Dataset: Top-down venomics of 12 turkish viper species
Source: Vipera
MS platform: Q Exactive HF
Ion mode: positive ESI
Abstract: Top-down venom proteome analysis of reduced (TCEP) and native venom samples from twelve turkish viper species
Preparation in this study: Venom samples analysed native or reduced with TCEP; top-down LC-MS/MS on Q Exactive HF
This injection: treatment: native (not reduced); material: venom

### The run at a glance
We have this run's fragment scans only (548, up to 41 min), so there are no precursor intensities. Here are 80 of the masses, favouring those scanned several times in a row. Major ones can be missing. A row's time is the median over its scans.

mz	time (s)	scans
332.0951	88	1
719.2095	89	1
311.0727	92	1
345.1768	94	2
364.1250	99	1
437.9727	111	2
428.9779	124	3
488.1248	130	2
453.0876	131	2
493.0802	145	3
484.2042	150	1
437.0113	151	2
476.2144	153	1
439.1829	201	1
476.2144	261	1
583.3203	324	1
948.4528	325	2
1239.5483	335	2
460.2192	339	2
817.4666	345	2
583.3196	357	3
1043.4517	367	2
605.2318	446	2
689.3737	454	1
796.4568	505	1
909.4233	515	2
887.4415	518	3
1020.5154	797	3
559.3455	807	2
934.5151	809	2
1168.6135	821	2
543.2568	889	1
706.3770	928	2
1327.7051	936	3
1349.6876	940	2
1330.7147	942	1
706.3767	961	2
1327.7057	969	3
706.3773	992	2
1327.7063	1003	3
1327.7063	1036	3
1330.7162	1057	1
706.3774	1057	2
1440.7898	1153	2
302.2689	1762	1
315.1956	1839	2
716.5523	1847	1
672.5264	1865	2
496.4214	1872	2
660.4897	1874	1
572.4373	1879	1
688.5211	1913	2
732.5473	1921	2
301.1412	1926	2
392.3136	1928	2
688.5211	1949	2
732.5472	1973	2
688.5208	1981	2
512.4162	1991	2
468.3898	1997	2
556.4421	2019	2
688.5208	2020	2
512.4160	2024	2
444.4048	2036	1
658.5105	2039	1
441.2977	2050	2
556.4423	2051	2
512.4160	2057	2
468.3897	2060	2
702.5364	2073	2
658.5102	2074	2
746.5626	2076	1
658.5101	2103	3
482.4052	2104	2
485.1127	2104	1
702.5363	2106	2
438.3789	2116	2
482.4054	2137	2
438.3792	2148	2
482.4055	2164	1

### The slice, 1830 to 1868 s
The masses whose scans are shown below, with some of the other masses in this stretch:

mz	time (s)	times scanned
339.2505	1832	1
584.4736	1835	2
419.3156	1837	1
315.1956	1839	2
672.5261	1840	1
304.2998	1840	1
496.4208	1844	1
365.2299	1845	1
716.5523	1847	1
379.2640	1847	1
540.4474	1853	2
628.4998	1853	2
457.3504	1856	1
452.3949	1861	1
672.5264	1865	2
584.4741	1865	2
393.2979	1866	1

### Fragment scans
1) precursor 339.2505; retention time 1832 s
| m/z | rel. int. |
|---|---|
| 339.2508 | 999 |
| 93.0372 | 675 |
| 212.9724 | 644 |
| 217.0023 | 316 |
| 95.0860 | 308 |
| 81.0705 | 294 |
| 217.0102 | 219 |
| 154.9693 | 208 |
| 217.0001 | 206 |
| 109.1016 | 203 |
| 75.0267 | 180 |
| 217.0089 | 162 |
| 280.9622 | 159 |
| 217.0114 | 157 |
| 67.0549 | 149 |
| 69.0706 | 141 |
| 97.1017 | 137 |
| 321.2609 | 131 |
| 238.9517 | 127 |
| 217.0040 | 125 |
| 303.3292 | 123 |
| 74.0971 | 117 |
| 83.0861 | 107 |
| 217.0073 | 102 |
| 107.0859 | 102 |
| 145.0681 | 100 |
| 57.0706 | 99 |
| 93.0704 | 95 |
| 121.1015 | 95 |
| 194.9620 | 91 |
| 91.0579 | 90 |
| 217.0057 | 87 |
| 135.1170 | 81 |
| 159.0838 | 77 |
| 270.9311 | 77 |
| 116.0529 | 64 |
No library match. No formula scored well. Small ions: 135.1170 C10H15+, 121.1015 C9H13+, 109.1016 C8H13+, 107.0859 C8H11+, 97.1017 C7H13+, 95.0860 C7H11+, 93.0704 C7H9+, 83.0861 C6H11+, 81.0705 C6H9+, 74.0971 C4H12N+, 69.0706 C5H9+, 67.0549 C5H7+, 57.0706 C4H9+.

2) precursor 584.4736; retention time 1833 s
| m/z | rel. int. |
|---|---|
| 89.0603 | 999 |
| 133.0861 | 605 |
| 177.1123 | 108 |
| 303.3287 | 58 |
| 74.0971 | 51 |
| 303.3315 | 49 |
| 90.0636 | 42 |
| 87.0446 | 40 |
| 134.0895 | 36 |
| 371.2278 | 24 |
Tentatively CCCCCCCCCCCCCCOCCOCCOCCOCCOCCOCCOCCOCCO or a related isomer (C30H62O9, [M+NH4]+).
Peaks:
- 87.0446 C4H7O2+
- 89.0603 C4H9O2+
- 133.0861 C6H13O3+
- 177.1123 C8H17O4+

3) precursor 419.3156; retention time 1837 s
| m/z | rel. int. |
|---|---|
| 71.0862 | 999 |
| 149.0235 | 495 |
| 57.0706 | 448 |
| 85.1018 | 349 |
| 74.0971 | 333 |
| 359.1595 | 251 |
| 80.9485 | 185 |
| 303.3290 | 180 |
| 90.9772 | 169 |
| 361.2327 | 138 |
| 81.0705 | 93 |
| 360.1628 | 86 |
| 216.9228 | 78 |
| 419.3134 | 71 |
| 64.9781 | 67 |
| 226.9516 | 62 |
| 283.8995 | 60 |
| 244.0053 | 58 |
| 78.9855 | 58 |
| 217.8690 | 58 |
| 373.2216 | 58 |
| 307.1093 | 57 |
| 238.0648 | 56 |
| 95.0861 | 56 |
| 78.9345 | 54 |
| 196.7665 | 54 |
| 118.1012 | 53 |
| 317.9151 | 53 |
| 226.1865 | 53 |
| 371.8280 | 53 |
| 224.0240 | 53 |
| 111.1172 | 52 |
Tentatively Maxacalcitol, C=C1C(=CC=C2CCCC3(C)C2CCC3C(C)OCCC(C)(C)O)CC(O)CC1O (C26H42O4, [M+H]+).
Peaks:
- 57.0706 C4H9+
- 71.0862 C5H11+
- 81.0705 C6H9+
- 85.1018 C6H13+
- 95.0861 C7H11+
- 111.1172 C8H15+
- 149.0235 C8H5O3+
- 419.3134 precursor
Structure candidates for C26H42O4 [M+H]+, most likely first:
- Maxacalcitol, C=C1C(=CC=C2CCCC3(C)C2CCC3C(C)OCCC(C)(C)O)CC(O)CC1O: 58%
- Diisononyl phthalate, CC(C)CCCCCCOC(=O)c1ccccc1C(=O)OCCCCCCC(C)C: 10%
- Dinonyl phthalate, CCCCCCCCCOC(=O)c1ccccc1C(=O)OCCCCCCCCC: 3%
- none of these: 29%

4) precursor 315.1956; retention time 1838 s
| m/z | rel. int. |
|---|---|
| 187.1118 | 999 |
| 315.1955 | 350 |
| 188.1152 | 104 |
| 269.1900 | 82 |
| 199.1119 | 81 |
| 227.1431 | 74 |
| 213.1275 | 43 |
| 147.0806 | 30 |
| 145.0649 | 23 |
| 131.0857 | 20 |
1,4a-dimethyl-9-oxo-7-propan-2-yl-3,4,10,10a-tetrahydro-2H-phenanthrene-1-carboxylic acid, C20H26O3, [M+H]+, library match (level 2). SMILES CC(C)c1ccc2c(c1)C(=O)CC1C(C)(C(=O)O)CCCC21C.
Peaks:
- 131.0857 C10H11+
- 145.0649 C10H9O+
- 147.0806 C10H11O+
- 187.1118 C13H15O+
- 199.1119 C14H15O+
- 213.1275 C15H17O+
- 227.1431 C16H19O+
- 269.1900 C19H25O+
- 315.1955 precursor

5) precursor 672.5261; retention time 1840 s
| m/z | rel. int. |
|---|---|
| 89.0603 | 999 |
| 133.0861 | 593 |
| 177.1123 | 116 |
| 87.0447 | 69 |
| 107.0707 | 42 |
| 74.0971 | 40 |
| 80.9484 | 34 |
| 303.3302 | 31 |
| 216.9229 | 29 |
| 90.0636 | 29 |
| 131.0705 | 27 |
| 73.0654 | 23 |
Likely CCCCCCCCCCCCCCOCCOCCOCCOCCOCCOCCOCCOCCOCCOCCO or a close isomer (C34H70O11, [M+NH4]+). Likely class: Organooxygen compounds.
Peaks:
- 87.0447 C4H7O2+
- 89.0603 C4H9O2+
- 107.0707 C4H11O3+
- 133.0861 C6H13O3+
- 177.1123 C8H17O4+

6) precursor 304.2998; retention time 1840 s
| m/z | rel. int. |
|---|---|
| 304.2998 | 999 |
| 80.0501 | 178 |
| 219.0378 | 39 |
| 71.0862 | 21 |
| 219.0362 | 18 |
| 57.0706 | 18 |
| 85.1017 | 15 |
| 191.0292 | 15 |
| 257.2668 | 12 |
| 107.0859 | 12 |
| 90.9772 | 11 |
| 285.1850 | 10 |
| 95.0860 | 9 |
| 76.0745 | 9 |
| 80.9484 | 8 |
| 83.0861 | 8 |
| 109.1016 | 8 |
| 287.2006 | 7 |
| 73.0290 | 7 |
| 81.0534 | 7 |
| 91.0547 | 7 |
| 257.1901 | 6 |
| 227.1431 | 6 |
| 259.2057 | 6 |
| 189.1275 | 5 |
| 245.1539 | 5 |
Tentatively Cetylpyridinium, CCCCCCCCCCCCCCCC[n+]1ccccc1 or a related isomer (C21H38N, [M]+).
Peaks:
- 57.0706 C4H9+
- 71.0862 C5H11+
- 80.0501 C5H6N+
- 83.0861 C6H11+
- 85.1017 C6H13+
- 95.0860 C7H11+
- 107.0859 C8H11+
- 109.1016 C8H13+
- 304.2998 precursor
Structure candidates for C21H38N [M]+, most likely first:
- Cetylpyridinium, CCCCCCCCCCCCCCCC[n+]1ccccc1: 42%
- none of these: 58%

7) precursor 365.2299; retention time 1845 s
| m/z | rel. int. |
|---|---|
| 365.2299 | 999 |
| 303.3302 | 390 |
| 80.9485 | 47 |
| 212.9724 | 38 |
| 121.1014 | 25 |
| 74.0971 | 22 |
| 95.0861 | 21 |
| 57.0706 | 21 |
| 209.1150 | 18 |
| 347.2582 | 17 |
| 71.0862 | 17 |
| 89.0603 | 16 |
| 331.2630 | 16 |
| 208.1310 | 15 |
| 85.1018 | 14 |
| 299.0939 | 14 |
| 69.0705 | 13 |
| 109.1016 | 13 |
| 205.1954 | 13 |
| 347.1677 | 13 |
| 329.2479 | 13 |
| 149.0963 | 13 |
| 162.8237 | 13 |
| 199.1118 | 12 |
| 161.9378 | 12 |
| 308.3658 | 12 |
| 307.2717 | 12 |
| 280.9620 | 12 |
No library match. No formula scored well. Small ions: 121.1014 C9H13+, 95.0861 C7H11+, 74.0971 C4H12N+, 57.0706 C4H9+.

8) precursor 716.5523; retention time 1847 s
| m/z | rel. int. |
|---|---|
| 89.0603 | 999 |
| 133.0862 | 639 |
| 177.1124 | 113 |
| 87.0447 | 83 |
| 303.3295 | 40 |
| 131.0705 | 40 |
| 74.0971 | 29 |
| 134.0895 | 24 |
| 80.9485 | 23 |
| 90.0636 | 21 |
C36H78NO12+; most likely C36H74O12 as [M+NH4]+. No structure assigned.
Peaks:
- 87.0447 C4H7O2+
- 89.0603 C4H9O2+
- 133.0862 C6H13O3+
- 177.1124 C8H17O4+
Structure candidates for C36H74O12 [M+NH4]+, most likely first:
- CCCCCCCCCCCCCCOCCOCCOCCOCCOCCOCCOCCOCCOCCOCCOCCO: 46%
- none of these: 54%

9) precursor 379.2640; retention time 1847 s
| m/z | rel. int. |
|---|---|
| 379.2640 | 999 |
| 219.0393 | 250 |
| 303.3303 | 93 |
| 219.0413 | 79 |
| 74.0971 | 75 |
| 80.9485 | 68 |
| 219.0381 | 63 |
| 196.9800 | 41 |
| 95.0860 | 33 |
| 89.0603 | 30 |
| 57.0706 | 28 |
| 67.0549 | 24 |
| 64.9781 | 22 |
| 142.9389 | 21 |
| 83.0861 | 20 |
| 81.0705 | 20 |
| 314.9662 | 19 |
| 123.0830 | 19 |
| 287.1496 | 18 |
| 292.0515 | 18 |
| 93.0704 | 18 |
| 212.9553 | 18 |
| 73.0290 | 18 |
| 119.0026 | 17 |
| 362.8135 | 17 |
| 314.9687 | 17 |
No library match. No formula scored well. Small ions: 95.0860 C7H11+, 93.0704 C7H9+, 89.0603 C4H9O2+, 83.0861 C6H11+, 81.0705 C6H9+, 74.0971 C4H12N+, 73.0290 C3H5O2+, 67.0549 C5H7+, 57.0706 C4H9+.

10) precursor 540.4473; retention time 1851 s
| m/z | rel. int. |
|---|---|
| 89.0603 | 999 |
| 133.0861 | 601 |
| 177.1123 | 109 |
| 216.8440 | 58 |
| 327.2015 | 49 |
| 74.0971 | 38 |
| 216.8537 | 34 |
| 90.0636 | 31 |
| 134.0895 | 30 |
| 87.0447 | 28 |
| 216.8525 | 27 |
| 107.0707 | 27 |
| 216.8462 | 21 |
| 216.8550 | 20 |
Tentatively CCCCCCCCCCCCCCOCCOCCOCCOCCOCCOCCOCCO or a related isomer (C28H58O8, [M+NH4]+). Likely class: Organooxygen compounds.
Peaks:
- 327.2015 C14H31O8+

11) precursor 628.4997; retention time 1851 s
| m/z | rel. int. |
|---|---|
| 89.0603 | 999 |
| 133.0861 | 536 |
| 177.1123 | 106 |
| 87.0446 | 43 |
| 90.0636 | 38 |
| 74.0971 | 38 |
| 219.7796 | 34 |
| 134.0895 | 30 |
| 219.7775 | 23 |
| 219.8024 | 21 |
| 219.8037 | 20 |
Tentatively CCCCCCCCCCCCCCOCCOCCOCCOCCOCCOCCOCCOCCOCCO or a related isomer (C32H66O10, [M+NH4]+). Likely class: Organooxygen compounds.
Peaks:
- 87.0446 C4H7O2+
- 89.0603 C4H9O2+
- 133.0861 C6H13O3+
- 177.1123 C8H17O4+

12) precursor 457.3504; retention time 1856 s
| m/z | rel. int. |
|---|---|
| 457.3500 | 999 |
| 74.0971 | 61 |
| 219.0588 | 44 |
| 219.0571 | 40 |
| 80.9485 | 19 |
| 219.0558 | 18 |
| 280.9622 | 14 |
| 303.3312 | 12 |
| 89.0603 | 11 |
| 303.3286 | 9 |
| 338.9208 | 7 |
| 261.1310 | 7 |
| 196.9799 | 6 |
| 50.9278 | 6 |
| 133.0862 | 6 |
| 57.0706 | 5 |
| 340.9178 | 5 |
Ion formula probably C24H50NaO6+. Another ion of the same compound would help confirm this.

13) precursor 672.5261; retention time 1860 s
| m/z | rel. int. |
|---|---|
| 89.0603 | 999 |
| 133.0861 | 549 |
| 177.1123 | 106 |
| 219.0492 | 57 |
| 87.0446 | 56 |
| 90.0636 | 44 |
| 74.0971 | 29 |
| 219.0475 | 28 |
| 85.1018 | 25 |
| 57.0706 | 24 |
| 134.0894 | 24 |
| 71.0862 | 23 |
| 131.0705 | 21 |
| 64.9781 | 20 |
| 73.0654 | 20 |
Likely CCCCCCCCCCCCCCOCCOCCOCCOCCOCCOCCOCCOCCOCCOCCO or a close isomer (C34H70O11, [M+NH4]+).
Peaks:
- 87.0446 C4H7O2+
- 89.0603 C4H9O2+
- 133.0861 C6H13O3+
- 177.1123 C8H17O4+

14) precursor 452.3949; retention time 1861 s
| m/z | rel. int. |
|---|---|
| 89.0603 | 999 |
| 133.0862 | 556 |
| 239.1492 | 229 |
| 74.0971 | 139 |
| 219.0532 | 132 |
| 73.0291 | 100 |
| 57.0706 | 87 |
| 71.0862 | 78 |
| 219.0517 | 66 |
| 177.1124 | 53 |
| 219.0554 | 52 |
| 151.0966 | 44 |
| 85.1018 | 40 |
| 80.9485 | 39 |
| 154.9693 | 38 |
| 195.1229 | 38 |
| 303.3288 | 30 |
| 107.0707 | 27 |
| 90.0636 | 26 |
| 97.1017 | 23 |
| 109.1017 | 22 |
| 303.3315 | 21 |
Tentatively CCCCCCCCCCCCCCOCCOCCOCCOCCOCCO or a related isomer (C24H50O6, [M+NH4]+).
Peaks:
- 57.0706 C4H9+
- 71.0862 C5H11+
- 73.0291 C3H5O2+
- 85.1018 C6H13+
- 151.0966 C6H15O4+
- 239.1492 C10H23O6+

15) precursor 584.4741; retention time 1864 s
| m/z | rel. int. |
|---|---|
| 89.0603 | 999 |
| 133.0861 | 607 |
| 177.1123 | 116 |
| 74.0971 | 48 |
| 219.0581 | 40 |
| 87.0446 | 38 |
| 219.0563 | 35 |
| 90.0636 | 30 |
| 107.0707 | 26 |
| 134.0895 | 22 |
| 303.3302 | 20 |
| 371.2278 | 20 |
Tentatively CCCCCCCCCCCCCCOCCOCCOCCOCCOCCOCCOCCOCCO or a related isomer (C30H62O9, [M+NH4]+). Likely class: Organooxygen compounds.
Peaks:
- 89.0603 C4H9O2+
- 133.0861 C6H13O3+
- 177.1123 C8H17O4+
Structure candidates for C30H62O9 [M+NH4]+, most likely first:
- CCCCCCCCCCCCCCOCCOCCOCCOCCOCCOCCOCCOCCO: 35%
- none of these: 65%

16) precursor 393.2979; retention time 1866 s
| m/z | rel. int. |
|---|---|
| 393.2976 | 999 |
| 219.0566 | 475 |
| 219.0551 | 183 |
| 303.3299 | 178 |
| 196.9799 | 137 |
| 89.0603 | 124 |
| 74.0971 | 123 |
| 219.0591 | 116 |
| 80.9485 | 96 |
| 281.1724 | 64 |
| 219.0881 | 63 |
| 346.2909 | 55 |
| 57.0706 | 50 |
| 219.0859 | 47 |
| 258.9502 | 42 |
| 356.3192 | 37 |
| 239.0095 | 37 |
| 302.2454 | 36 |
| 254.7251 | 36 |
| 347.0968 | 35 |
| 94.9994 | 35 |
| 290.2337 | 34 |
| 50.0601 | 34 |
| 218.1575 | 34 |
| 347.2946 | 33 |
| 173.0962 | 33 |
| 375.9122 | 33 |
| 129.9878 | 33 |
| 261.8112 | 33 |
Ion formula probably C22H42NaO4+. The call may need more than this one scan.

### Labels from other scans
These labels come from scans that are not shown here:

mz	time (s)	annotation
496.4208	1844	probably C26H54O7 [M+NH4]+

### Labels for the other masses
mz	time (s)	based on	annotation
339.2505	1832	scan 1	not assigned
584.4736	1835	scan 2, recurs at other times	tentatively CCCCCCCCCCCCCCOCCOCCOCCOCCOCCOCCOCCOCCO or an isomer, C30H62O9 [M+NH4]+, usually a lab contaminant (perhaps background, or a peak's tail)
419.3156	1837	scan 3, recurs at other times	tentatively Maxacalcitol, C26H42O4 [M+H]+ (perhaps background, or a peak's tail)
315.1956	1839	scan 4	putatively 1,4a-dimethyl-9-oxo-7-propan-2-yl-3,4,10,10a-tetrahydro-2H-phenanthrene-1-carboxylic acid, C20H26O3 [M+H]+
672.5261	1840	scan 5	likely CCCCCCCCCCCCCCOCCOCCOCCOCCOCCOCCOCCOCCOCCOCCO or an isomer, C34H70O11 [M+NH4]+, usually a lab contaminant
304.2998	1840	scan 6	tentatively Cetylpyridinium or an isomer, C21H38N [M]+, usually a lab contaminant
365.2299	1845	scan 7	not assigned
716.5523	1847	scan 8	probably C36H74O12 [M+NH4]+
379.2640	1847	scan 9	not assigned
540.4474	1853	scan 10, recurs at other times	tentatively CCCCCCCCCCCCCCOCCOCCOCCOCCOCCOCCOCCO or an isomer, C28H58O8 [M+NH4]+, usually a lab contaminant (perhaps background, or a peak's tail)
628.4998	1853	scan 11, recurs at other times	tentatively CCCCCCCCCCCCCCOCCOCCOCCOCCOCCOCCOCCOCCOCCO or an isomer, C32H66O10 [M+NH4]+, usually a lab contaminant (perhaps background, or a peak's tail)
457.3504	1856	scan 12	tentatively C24H50NaO6+
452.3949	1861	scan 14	tentatively CCCCCCCCCCCCCCOCCOCCOCCOCCOCCO or an isomer, C24H50O6 [M+NH4]+, usually a lab contaminant
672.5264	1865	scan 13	likely CCCCCCCCCCCCCCOCCOCCOCCOCCOCCOCCOCCOCCOCCOCCO or an isomer, C34H70O11 [M+NH4]+, usually a lab contaminant
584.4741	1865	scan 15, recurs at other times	tentatively CCCCCCCCCCCCCCOCCOCCOCCOCCOCCOCCOCCOCCO or an isomer, C30H62O9 [M+NH4]+, usually a lab contaminant (perhaps background, or a peak's tail)
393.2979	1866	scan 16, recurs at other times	tentatively C22H42NaO4+ (perhaps background, or a peak's tail)